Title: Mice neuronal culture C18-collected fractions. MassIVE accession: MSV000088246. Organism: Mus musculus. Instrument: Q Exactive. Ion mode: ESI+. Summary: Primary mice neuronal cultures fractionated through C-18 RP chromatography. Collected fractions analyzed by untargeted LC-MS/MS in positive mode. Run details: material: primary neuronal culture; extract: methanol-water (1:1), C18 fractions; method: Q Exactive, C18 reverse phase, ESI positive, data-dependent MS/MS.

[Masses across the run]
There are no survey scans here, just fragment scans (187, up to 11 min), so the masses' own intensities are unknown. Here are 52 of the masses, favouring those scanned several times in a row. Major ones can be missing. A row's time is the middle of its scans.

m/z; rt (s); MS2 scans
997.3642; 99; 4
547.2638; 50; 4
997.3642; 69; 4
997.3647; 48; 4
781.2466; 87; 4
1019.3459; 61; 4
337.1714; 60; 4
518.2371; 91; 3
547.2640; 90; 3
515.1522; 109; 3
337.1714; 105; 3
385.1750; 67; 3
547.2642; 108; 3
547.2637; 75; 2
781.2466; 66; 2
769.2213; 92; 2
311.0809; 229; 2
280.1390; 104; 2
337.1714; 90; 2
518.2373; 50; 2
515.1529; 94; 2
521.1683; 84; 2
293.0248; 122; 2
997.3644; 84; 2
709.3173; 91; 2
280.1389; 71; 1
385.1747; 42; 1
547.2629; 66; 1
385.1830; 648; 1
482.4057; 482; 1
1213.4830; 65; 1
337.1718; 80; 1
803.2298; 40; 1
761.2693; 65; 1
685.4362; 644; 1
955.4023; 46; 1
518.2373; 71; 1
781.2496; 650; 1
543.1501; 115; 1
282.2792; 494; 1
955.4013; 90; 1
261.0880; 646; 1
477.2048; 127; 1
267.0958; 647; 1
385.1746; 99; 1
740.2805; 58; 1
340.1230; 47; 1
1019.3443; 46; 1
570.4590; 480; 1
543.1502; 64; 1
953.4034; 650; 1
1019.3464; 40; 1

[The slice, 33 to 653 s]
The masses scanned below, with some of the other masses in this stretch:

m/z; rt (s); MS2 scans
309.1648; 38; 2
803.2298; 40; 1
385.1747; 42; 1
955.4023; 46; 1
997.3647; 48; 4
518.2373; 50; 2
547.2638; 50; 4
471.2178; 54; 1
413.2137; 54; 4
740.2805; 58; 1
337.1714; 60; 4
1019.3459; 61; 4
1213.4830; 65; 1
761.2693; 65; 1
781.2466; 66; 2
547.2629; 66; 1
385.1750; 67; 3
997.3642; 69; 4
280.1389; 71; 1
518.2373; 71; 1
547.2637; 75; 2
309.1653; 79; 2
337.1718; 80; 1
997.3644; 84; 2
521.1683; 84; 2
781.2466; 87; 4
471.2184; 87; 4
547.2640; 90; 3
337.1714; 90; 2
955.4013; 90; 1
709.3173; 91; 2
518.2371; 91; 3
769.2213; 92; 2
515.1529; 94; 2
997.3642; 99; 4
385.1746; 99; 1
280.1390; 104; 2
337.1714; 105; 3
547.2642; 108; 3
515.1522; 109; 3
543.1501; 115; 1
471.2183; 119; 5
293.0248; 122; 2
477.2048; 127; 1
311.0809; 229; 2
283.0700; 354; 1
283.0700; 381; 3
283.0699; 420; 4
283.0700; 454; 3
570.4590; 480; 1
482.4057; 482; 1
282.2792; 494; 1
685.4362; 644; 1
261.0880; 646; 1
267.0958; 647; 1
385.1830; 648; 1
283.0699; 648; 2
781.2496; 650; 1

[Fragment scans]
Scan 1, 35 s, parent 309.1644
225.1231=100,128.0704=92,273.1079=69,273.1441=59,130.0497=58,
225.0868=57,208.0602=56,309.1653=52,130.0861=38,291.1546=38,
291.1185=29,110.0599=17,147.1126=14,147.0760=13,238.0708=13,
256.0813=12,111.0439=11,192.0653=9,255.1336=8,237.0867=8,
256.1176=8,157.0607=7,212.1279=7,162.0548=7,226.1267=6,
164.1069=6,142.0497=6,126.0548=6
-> C12H25N2O7+; most likely C12H24N2O7 as [M+H]+. No structure assigned.
Chance of each structure for C12H24N2O7 [M+H]+:
0.28 fructosyl-lysine, NC(CCCCNCC(=O)C(O)C(O)C(O)CO)C(=O)O
0.04 e-Fructoselysine, NC(CCCCNCC1(O)OC(CO)C(O)C1O)C(=O)O
0.68 none of these
Peaks:
m/z 309.1653 C12H25N2O7+ (precursor)
m/z 291.1546 C12H23N2O6+ (loss of H2O)
m/z 273.1441 C12H21N2O5+ (loss of 2 H2O)
m/z 256.1176 C12H18NO5+ (loss of 2 H2O + NH3)
m/z 255.1336 C12H19N2O4+ (loss of 3 H2O)
m/z 225.1231 C11H17N2O3+
m/z 225.0868 C10H13N2O4+
m/z 212.1279 C11H18NO3+
m/z 192.0653 C10H10NO3+
m/z 164.1069 C10H14NO+
m/z 162.0548 C9H8NO2+
m/z 157.0607 C6H9N2O3+
m/z 147.1126 C6H15N2O2+
m/z 147.0760 C5H11N2O3+
m/z 142.0497 C6H8NO3+
m/z 130.0861 C6H12NO2+
m/z 130.0497 C5H8NO3+
m/z 128.0704 C6H10NO2+
m/z 126.0548 C6H8NO2+
m/z 111.0439 C6H7O2+
m/z 110.0599 C6H8NO+

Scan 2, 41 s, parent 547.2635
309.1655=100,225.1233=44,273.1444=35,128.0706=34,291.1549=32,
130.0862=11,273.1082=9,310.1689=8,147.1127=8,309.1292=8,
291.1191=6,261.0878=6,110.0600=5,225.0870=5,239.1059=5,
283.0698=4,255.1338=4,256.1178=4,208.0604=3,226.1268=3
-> Small ions: 147.1127 C6H15N2O2+, 130.0862 C6H12NO2+, 128.0706 C6H10NO2+, 110.0600 C6H8NO+. Tentative formulas, best first: C28H39N2O9+, score 0.17. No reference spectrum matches.

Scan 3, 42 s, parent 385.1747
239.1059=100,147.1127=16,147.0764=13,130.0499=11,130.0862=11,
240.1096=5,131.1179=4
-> Small ions: 147.1127 C6H15N2O2+, 147.0764 C5H11N2O3+, 130.0862 C6H12NO2+, 130.0499 C5H8NO3+. Tentative formulas, best first: C21H25N2O5+, score 0.48. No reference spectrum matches.

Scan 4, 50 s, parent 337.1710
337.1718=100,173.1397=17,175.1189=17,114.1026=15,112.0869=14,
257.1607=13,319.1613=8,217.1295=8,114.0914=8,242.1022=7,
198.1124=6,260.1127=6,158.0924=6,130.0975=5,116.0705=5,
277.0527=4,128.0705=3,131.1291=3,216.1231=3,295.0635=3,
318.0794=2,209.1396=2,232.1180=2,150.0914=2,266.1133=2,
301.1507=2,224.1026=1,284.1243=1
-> C12H25N4O7+; most likely C12H24N4O7 as [M+H]+. No structure assigned.
Chance of each structure for C12H24N4O7 [M+H]+:
0.17 N2-Fructopyranosylarginine, N=C(N)NCCCC(NCC1(O)OCC(O)C(O)C1O)C(=O)O
0.08 NC(N)=NCCCC(NC(C=O)C(O)C(O)C(O)CO)C(=O)O (in silico)
0.07 NC(N)=NCCCC(NC1C(O)OC(CO)C(O)C1O)C(=O)O
0.06 NC(N)=NCCCC(NCC(=O)C(O)C(O)C(O)CO)C(=O)O
0.62 none of these
Peaks:
m/z 337.1718 C12H25N4O7+ (precursor)
m/z 319.1613 C12H23N4O6+ (loss of H2O)
m/z 301.1507 C12H21N4O5+ (loss of 2 H2O)
m/z 284.1243 C12H18N3O5+ (loss of 2 H2O + NH3)
m/z 266.1133 C12H16N3O4+
m/z 260.1127 C11H18NO6+ (loss of CH7N3O)
m/z 257.1607 C11H21N4O3+ (loss of CH4O4)
m/z 242.1022 C11H16NO5+
m/z 232.1180 C10H18NO5+
m/z 224.1026 C10H14N3O3+
m/z 217.1295 C8H17N4O3+
m/z 216.1231 C10H18NO4+
m/z 209.1396 C10H17N4O+
m/z 198.1124 C10H16NO3+
m/z 175.1189 C6H15N4O2+
m/z 173.1397 C7H17N4O+
m/z 158.0924 C6H12N3O2+
m/z 150.0914 C9H12NO+
m/z 131.1291 C5H15N4+
m/z 130.0975 C5H12N3O+
m/z 128.0705 C6H10NO2+
m/z 116.0705 C5H10NO2+
m/z 114.1026 C5H12N3+
m/z 114.0914 C6H12NO+
m/z 112.0869 C5H10N3+

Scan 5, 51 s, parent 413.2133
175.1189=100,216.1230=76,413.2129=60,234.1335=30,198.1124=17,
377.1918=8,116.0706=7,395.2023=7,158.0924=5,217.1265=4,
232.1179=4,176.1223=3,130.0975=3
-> Small ions: 158.0924 C6H12N3O2+, 116.0706 C5H10NO2+. Tentative formulas, best first: C17H29N6O6+, score 0.35. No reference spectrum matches.

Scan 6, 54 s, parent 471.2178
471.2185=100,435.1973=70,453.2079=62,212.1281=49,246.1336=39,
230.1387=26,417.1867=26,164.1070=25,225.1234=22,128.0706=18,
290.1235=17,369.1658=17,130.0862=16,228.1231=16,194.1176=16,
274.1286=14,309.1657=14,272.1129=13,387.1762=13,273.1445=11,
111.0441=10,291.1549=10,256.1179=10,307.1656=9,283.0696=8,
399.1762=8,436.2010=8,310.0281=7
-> [M+H]+ of C18H34N2O12; a weak lead is O=C(O)C(CCCCNCC(=O)C(O)C(O)C(O)CO)NCC(=O)C(O)C(O)C(O)CO or something close to it.
Chance of each structure for C18H34N2O12 [M+H]+:
0.33 O=C(O)C(CCCCNCC(=O)C(O)C(O)C(O)CO)NCC(=O)C(O)C(O)C(O)CO
0.10 NC(CCCCNCC(=O)C(O)C(OC1OC(CO)C(O)C(O)C1O)C(O)CO)C(=O)O
0.03 NC(CCCCNCC1(O)OCC(O)C(OC2OC(CO)C(O)C(O)C2O)C1O)C(=O)O
0.54 none of these
Peaks:
m/z 471.2185 C18H35N2O12+ (precursor)
m/z 453.2079 C18H33N2O11+ (loss of H2O)
m/z 435.1973 C18H31N2O10+ (loss of 2 H2O)
m/z 417.1867 C18H29N2O9+ (loss of 3 H2O)
m/z 399.1762 C18H27N2O8+
m/z 387.1762 C17H27N2O8+
m/z 369.1658 C17H25N2O7+
m/z 309.1657 C12H25N2O7+
m/z 307.1656 C16H23N2O4+
m/z 291.1549 C12H23N2O6+
m/z 290.1235 C12H20NO7+
m/z 274.1286 C12H20NO6+
m/z 273.1445 C12H21N2O5+
m/z 256.1179 C12H18NO5+
m/z 246.1336 C11H20NO5+
m/z 230.1387 C11H20NO4+
m/z 228.1231 C11H18NO4+
m/z 225.1234 C11H17N2O3+
m/z 212.1281 C11H18NO3+
m/z 194.1176 C11H16NO2+
m/z 164.1070 C10H14NO+
m/z 130.0862 C6H12NO2+
m/z 128.0706 C6H10NO2+
m/z 111.0441 C6H7O2+

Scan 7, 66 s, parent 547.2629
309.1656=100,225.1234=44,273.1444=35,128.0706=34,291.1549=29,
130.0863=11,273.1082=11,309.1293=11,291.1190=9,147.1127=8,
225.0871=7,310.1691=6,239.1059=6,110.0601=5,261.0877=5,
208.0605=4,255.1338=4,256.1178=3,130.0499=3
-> Small ions: 147.1127 C6H15N2O2+, 130.0863 C6H12NO2+, 128.0706 C6H10NO2+, 110.0601 C6H8NO+. Formula: undetermined. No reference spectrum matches.

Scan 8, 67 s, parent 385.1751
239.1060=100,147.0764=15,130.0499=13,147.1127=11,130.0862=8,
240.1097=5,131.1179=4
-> Best formula C21H24N2O5 as [M+H]+; not identified further.
Peaks:
m/z 147.1127 C6H15N2O2+
m/z 147.0764 C5H11N2O3+
m/z 131.1179 C6H15N2O+
m/z 130.0862 C6H12NO2+
m/z 130.0499 C5H8NO3+

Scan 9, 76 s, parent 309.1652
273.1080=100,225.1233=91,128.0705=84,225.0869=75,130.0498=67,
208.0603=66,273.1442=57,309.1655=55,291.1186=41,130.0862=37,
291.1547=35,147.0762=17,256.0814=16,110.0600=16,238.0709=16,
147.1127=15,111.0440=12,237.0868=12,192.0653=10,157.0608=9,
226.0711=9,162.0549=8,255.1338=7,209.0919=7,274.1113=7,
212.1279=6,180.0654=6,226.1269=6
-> C12H25N2O7+; most likely C12H24N2O7 as [M+H]+. No structure assigned.
Chance of each structure for C12H24N2O7 [M+H]+:
0.28 fructosyl-lysine, NC(CCCCNCC(=O)C(O)C(O)C(O)CO)C(=O)O
0.04 e-Fructoselysine, NC(CCCCNCC1(O)OC(CO)C(O)C1O)C(=O)O
0.68 none of these
Peaks:
m/z 309.1655 C12H25N2O7+ (precursor)
m/z 291.1547 C12H23N2O6+ (loss of H2O)
m/z 273.1442 C12H21N2O5+ (loss of 2 H2O)
m/z 255.1338 C12H19N2O4+ (loss of 3 H2O)
m/z 225.1233 C11H17N2O3+
m/z 225.0869 C10H13N2O4+
m/z 212.1279 C11H18NO3+
m/z 209.0919 C10H13N2O3+
m/z 192.0653 C10H10NO3+
m/z 180.0654 C9H10NO3+
m/z 162.0549 C9H8NO2+
m/z 157.0608 C6H9N2O3+
m/z 147.1127 C6H15N2O2+
m/z 147.0762 C5H11N2O3+
m/z 130.0862 C6H12NO2+
m/z 130.0498 C5H8NO3+
m/z 128.0705 C6H10NO2+
m/z 111.0440 C6H7O2+
m/z 110.0600 C6H8NO+

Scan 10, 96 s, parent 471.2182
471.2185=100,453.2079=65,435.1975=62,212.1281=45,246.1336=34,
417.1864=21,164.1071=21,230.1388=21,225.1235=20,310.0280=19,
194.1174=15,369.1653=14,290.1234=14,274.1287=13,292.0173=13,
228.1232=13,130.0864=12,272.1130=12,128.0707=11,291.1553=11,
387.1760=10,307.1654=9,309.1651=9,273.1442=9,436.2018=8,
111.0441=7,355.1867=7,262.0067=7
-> [M+H]+ of C18H34N2O12; a weak lead is O=C(O)C(CCCCNCC(=O)C(O)C(O)C(O)CO)NCC(=O)C(O)C(O)C(O)CO or something close to it.
Chance of each structure for C18H34N2O12 [M+H]+:
0.33 O=C(O)C(CCCCNCC(=O)C(O)C(O)C(O)CO)NCC(=O)C(O)C(O)C(O)CO
0.10 NC(CCCCNCC(=O)C(O)C(OC1OC(CO)C(O)C(O)C1O)C(O)CO)C(=O)O
0.03 NC(CCCCNCC1(O)OCC(O)C(OC2OC(CO)C(O)C(O)C2O)C1O)C(=O)O
0.54 none of these
Peaks:
m/z 471.2185 C18H35N2O12+ (precursor)
m/z 453.2079 C18H33N2O11+ (loss of H2O)
m/z 435.1975 C18H31N2O10+ (loss of 2 H2O)
m/z 417.1864 C18H29N2O9+ (loss of 3 H2O)
m/z 387.1760 C17H27N2O8+
m/z 369.1653 C17H25N2O7+
m/z 355.1867 C17H27N2O6+
m/z 309.1651 C12H25N2O7+
m/z 307.1654 C16H23N2O4+
m/z 291.1553 C12H23N2O6+
m/z 290.1234 C12H20NO7+
m/z 274.1287 C12H20NO6+
m/z 273.1442 C12H21N2O5+
m/z 246.1336 C11H20NO5+
m/z 230.1388 C11H20NO4+
m/z 228.1232 C11H18NO4+
m/z 225.1235 C11H17N2O3+
m/z 212.1281 C11H18NO3+
m/z 194.1174 C11H16NO2+
m/z 164.1071 C10H14NO+
m/z 130.0864 C6H12NO2+
m/z 128.0707 C6H10NO2+
m/z 111.0441 C6H7O2+

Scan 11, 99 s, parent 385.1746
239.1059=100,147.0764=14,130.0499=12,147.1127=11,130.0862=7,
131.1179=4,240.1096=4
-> Small ions: 147.1127 C6H15N2O2+, 147.0764 C5H11N2O3+, 130.0862 C6H12NO2+, 130.0499 C5H8NO3+. Tentative formulas, best first: C21H25N2O5+, score 0.45. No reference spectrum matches.

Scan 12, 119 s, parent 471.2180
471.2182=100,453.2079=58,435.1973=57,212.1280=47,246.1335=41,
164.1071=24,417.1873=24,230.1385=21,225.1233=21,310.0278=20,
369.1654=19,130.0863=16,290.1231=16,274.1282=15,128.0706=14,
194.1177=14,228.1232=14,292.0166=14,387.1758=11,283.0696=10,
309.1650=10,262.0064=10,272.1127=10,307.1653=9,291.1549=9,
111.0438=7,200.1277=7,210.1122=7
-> [M+H]+ of C18H34N2O12; a weak lead is O=C(O)C(CCCCNCC(=O)C(O)C(O)C(O)CO)NCC(=O)C(O)C(O)C(O)CO or something close to it.
Chance of each structure for C18H34N2O12 [M+H]+:
0.33 O=C(O)C(CCCCNCC(=O)C(O)C(O)C(O)CO)NCC(=O)C(O)C(O)C(O)CO
0.10 NC(CCCCNCC(=O)C(O)C(OC1OC(CO)C(O)C(O)C1O)C(O)CO)C(=O)O
0.03 NC(CCCCNCC1(O)OCC(O)C(OC2OC(CO)C(O)C(O)C2O)C1O)C(=O)O
0.54 none of these
Peaks:
m/z 471.2182 C18H35N2O12+ (precursor)
m/z 453.2079 C18H33N2O11+ (loss of H2O)
m/z 435.1973 C18H31N2O10+ (loss of 2 H2O)
m/z 417.1873 C18H29N2O9+ (loss of 3 H2O)
m/z 387.1758 C17H27N2O8+
m/z 369.1654 C17H25N2O7+
m/z 309.1650 C12H25N2O7+
m/z 307.1653 C16H23N2O4+
m/z 291.1549 C12H23N2O6+
m/z 290.1231 C12H20NO7+
m/z 274.1282 C12H20NO6+
m/z 246.1335 C11H20NO5+
m/z 230.1385 C11H20NO4+
m/z 228.1232 C11H18NO4+
m/z 225.1233 C11H17N2O3+
m/z 212.1280 C11H18NO3+
m/z 210.1122 C11H16NO3+
m/z 200.1277 C10H18NO3+
m/z 194.1177 C11H16NO2+
m/z 164.1071 C10H14NO+
m/z 130.0863 C6H12NO2+
m/z 128.0706 C6H10NO2+
m/z 111.0438 C6H7O2+

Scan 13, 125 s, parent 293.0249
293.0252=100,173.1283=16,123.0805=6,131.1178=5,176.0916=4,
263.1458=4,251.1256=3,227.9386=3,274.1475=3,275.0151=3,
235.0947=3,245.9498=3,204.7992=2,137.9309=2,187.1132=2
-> Precursor loses H2O to 275.0151. Formula: undetermined. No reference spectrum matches.

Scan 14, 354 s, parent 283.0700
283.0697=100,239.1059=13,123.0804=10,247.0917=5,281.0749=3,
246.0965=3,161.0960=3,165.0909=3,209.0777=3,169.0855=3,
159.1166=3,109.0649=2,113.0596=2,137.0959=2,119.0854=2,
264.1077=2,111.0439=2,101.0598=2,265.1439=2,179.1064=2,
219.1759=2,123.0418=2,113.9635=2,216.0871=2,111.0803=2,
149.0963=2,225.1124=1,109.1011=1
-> Small ions: 119.0854 C9H11+, 113.0596 C6H9O2+, 111.0439 C6H7O2+, 109.0649 C7H9O+, 101.0598 C5H9O2+. Formula: undetermined. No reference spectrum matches.

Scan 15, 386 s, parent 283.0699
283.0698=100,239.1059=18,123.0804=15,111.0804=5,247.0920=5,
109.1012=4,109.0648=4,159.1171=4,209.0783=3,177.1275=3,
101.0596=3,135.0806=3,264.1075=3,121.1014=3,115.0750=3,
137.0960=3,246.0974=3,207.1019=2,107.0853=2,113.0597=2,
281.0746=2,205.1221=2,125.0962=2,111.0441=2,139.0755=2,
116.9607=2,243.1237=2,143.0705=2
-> Small ions: 143.0705 C7H11O3+, 135.0806 C9H11O+, 113.0597 C6H9O2+, 111.0441 C6H7O2+, 109.0648 C7H9O+, 101.0596 C5H9O2+. Formula: undetermined. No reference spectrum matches.

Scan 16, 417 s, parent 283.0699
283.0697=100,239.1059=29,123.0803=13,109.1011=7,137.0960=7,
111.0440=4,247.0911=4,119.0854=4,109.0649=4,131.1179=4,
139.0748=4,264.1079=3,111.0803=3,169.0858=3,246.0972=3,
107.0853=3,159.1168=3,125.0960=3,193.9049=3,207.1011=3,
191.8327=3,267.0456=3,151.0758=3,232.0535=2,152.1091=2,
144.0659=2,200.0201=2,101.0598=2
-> Small ions: 151.0758 C9H11O2+, 144.0659 C6H10NO3+, 131.1179 C6H15N2O+, 119.0854 C9H11+, 111.0440 C6H7O2+, 109.0649 C7H9O+, 101.0598 C5H9O2+. Formula: undetermined. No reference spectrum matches.

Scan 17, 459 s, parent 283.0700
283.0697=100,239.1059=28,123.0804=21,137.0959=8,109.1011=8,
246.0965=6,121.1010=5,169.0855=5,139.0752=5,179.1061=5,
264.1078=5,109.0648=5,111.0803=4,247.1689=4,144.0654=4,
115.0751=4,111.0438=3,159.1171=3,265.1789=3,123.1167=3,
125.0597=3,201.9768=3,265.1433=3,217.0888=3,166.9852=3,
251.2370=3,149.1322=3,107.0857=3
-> Small ions: 144.0654 C6H10NO3+, 125.0597 C7H9O2+, 109.0648 C7H9O+. Formula: undetermined. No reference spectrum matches.

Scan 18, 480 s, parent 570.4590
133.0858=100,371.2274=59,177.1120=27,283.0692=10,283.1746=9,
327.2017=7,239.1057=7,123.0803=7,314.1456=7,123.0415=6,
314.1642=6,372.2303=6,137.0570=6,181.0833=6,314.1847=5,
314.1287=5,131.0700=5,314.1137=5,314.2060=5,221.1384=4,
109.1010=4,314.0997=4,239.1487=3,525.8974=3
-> C29H64NO9+; most likely C29H60O9 as [M+NH4]+. No structure assigned.
Chance of each structure for C29H60O9 [M+NH4]+:
0.27 CCCCCCCCCCCC(C)OCCOCCOCCOCCOCCOCCOCCOCCO
0.18 CCCCCCCCCCCCCOCCOCCOCCOCCOCCOCCOCCOCCO
0.55 none of these
Peaks:
m/z 371.2274 C16H35O9+
m/z 327.2017 C14H31O8+
m/z 283.1746 C12H27O7+
m/z 221.1384 C10H21O5+
m/z 177.1120 C8H17O4+
m/z 133.0858 C6H13O3+
m/z 131.0700 C6H11O3+
m/z 123.0803 C8H11O+

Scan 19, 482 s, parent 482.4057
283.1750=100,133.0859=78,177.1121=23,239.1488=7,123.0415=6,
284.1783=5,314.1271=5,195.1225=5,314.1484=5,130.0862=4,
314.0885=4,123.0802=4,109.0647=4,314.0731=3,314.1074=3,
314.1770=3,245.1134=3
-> C25H56NO7+; most likely C25H52O7 as [M+NH4]+. No structure assigned. Class: Organooxygen compounds.
Chance of each structure for C25H52O7 [M+NH4]+:
0.24 CCCCCCCCCCCCCOCCOCCOCCOCCOCCOCCO
0.08 CCCCCCCCCCCC(C)OCCOCCOCCOCCOCCOCCO (in silico)
0.68 none of these
Peaks:
m/z 283.1750 C12H27O7+
m/z 239.1488 C10H23O6+
m/z 195.1225 C8H19O5+

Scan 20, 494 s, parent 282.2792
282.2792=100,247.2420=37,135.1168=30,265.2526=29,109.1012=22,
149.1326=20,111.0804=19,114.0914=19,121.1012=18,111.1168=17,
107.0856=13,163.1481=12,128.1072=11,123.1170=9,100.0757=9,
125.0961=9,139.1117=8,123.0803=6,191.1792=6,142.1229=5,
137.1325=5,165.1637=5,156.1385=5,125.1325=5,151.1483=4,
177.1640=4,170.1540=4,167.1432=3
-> A weak lead: FA 18:1 amide, C18H35NO, [M+H]+.
Peaks:
m/z 282.2792 C18H36NO+ (precursor)
m/z 265.2526 C18H33O+ (loss of NH3)
m/z 247.2420 C18H31+ (loss of H2O + NH3)
m/z 170.1540 C10H20NO+
m/z 167.1432 C11H19O+
m/z 165.1637 C12H21+
m/z 156.1385 C9H18NO+
m/z 151.1483 C11H19+
m/z 149.1326 C11H17+
m/z 142.1229 C8H16NO+
m/z 139.1117 C9H15O+
m/z 137.1325 C10H17+
m/z 135.1168 C10H15+
m/z 128.1072 C7H14NO+
m/z 125.1325 C9H17+
m/z 125.0961 C8H13O+
m/z 123.1170 C9H15+
m/z 123.0803 C8H11O+
m/z 121.1012 C9H13+
m/z 114.0914 C6H12NO+
m/z 111.1168 C8H15+
m/z 111.0804 C7H11O+
m/z 109.1012 C8H13+
m/z 107.0856 C8H11+
m/z 100.0757 C5H10NO+

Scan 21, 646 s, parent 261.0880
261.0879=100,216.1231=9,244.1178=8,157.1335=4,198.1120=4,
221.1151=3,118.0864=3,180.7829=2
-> Formula: undetermined. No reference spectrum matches.

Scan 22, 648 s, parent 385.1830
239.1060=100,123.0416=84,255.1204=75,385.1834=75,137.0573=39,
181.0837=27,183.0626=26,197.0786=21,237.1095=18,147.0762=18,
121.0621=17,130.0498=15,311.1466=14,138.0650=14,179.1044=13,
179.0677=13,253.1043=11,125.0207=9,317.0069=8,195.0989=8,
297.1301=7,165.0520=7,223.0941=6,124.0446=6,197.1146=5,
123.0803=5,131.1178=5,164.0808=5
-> Best ion formula, uncertain: C17H30NaO8+.
Peaks:
m/z 385.1834 C17H30NaO8+ (precursor)
m/z 311.1466 C14H24NaO6+ (loss of C3H6O2)
m/z 297.1301 C13H22NaO6+ (loss of C4H8O2)
m/z 255.1204 C11H20NaO5+
m/z 253.1043 C11H18NaO5+
m/z 237.1095 C11H18NaO4+
m/z 223.0941 C10H16NaO4+
m/z 197.1146 C9H18NaO3+
m/z 197.0786 C8H14NaO4+
m/z 195.0989 C9H16NaO3+
m/z 183.0626 C7H12NaO4+
m/z 181.0837 C8H14NaO3+
m/z 179.1044 C9H16NaO2+
m/z 179.0677 C8H12NaO3+
m/z 165.0520 C7H10NaO3+
m/z 137.0573 C6H10NaO2+
m/z 125.0207 C4H6NaO3+
m/z 123.0803 C8H11O+
m/z 123.0416 C5H8NaO2+
m/z 121.0621 C6H10NaO+

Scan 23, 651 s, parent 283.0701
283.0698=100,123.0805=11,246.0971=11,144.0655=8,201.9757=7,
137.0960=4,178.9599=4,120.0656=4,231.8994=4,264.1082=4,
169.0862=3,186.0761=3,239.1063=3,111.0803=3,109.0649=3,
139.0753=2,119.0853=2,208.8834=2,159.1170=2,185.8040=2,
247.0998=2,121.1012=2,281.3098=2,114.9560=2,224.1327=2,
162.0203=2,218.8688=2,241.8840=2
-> Small ions: 144.0655 C6H10NO3+, 120.0656 C4H10NO3+, 119.0853 C9H11+, 109.0649 C7H9O+. Formula: undetermined. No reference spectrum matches.

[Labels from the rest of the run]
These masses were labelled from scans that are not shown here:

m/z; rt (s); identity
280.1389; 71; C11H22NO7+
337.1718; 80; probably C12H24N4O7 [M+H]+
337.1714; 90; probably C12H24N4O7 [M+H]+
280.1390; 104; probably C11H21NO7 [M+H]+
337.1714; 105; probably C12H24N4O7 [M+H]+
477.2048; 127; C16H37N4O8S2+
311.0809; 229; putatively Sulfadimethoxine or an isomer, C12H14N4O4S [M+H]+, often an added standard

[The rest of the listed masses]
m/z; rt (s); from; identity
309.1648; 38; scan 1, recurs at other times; probably C12H24N2O7 [M+H]+ (perhaps background, or a peak's tail)
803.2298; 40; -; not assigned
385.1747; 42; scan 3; not assigned
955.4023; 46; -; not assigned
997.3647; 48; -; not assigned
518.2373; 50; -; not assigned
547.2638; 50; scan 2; not assigned
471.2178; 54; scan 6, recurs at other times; tentatively O=C(O)C(CCCCNCC(=O)C(O)C(O)C(O)CO)NCC(=O)C(O)C(O)C(O)CO or an isomer, C18H34N2O12 [M+H]+ (perhaps background, or a peak's tail)
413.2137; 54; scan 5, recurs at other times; not assigned (perhaps background, or a peak's tail)
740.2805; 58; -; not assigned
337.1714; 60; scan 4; probably C12H24N4O7 [M+H]+
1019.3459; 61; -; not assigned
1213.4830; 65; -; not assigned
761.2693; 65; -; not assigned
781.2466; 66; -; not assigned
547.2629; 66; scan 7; not assigned
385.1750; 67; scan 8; probably C21H24N2O5 [M+H]+
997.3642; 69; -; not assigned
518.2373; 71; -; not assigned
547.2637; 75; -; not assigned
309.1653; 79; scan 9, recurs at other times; probably C12H24N2O7 [M+H]+ (perhaps background, or a peak's tail)
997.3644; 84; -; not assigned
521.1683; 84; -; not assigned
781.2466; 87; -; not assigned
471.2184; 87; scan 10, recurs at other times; tentatively O=C(O)C(CCCCNCC(=O)C(O)C(O)C(O)CO)NCC(=O)C(O)C(O)C(O)CO or an isomer, C18H34N2O12 [M+H]+ (perhaps background, or a peak's tail)
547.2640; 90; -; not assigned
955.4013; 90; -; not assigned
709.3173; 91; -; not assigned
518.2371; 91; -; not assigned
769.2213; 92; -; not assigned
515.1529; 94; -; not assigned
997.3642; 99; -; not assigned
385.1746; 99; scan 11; not assigned
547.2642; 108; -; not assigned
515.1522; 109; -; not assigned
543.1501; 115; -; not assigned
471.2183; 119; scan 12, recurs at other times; tentatively O=C(O)C(CCCCNCC(=O)C(O)C(O)C(O)CO)NCC(=O)C(O)C(O)C(O)CO or an isomer, C18H34N2O12 [M+H]+ (perhaps background, or a peak's tail)
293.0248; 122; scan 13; not assigned
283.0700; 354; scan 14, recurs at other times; not assigned (perhaps background, or a peak's tail)
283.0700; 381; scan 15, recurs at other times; not assigned (perhaps background, or a peak's tail)
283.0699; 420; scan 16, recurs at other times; not assigned (perhaps background, or a peak's tail)
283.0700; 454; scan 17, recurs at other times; not assigned (perhaps background, or a peak's tail)
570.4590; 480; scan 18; probably C29H60O9 [M+NH4]+
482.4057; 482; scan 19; probably C25H52O7 [M+NH4]+
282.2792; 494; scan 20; tentatively FA 18:1 amide, C18H35NO [M+H]+, usually a lab contaminant
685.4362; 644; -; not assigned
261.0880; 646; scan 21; not assigned
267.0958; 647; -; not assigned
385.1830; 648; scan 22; tentatively C17H30NaO8+
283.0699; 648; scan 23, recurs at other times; not assigned (perhaps background, or a peak's tail)
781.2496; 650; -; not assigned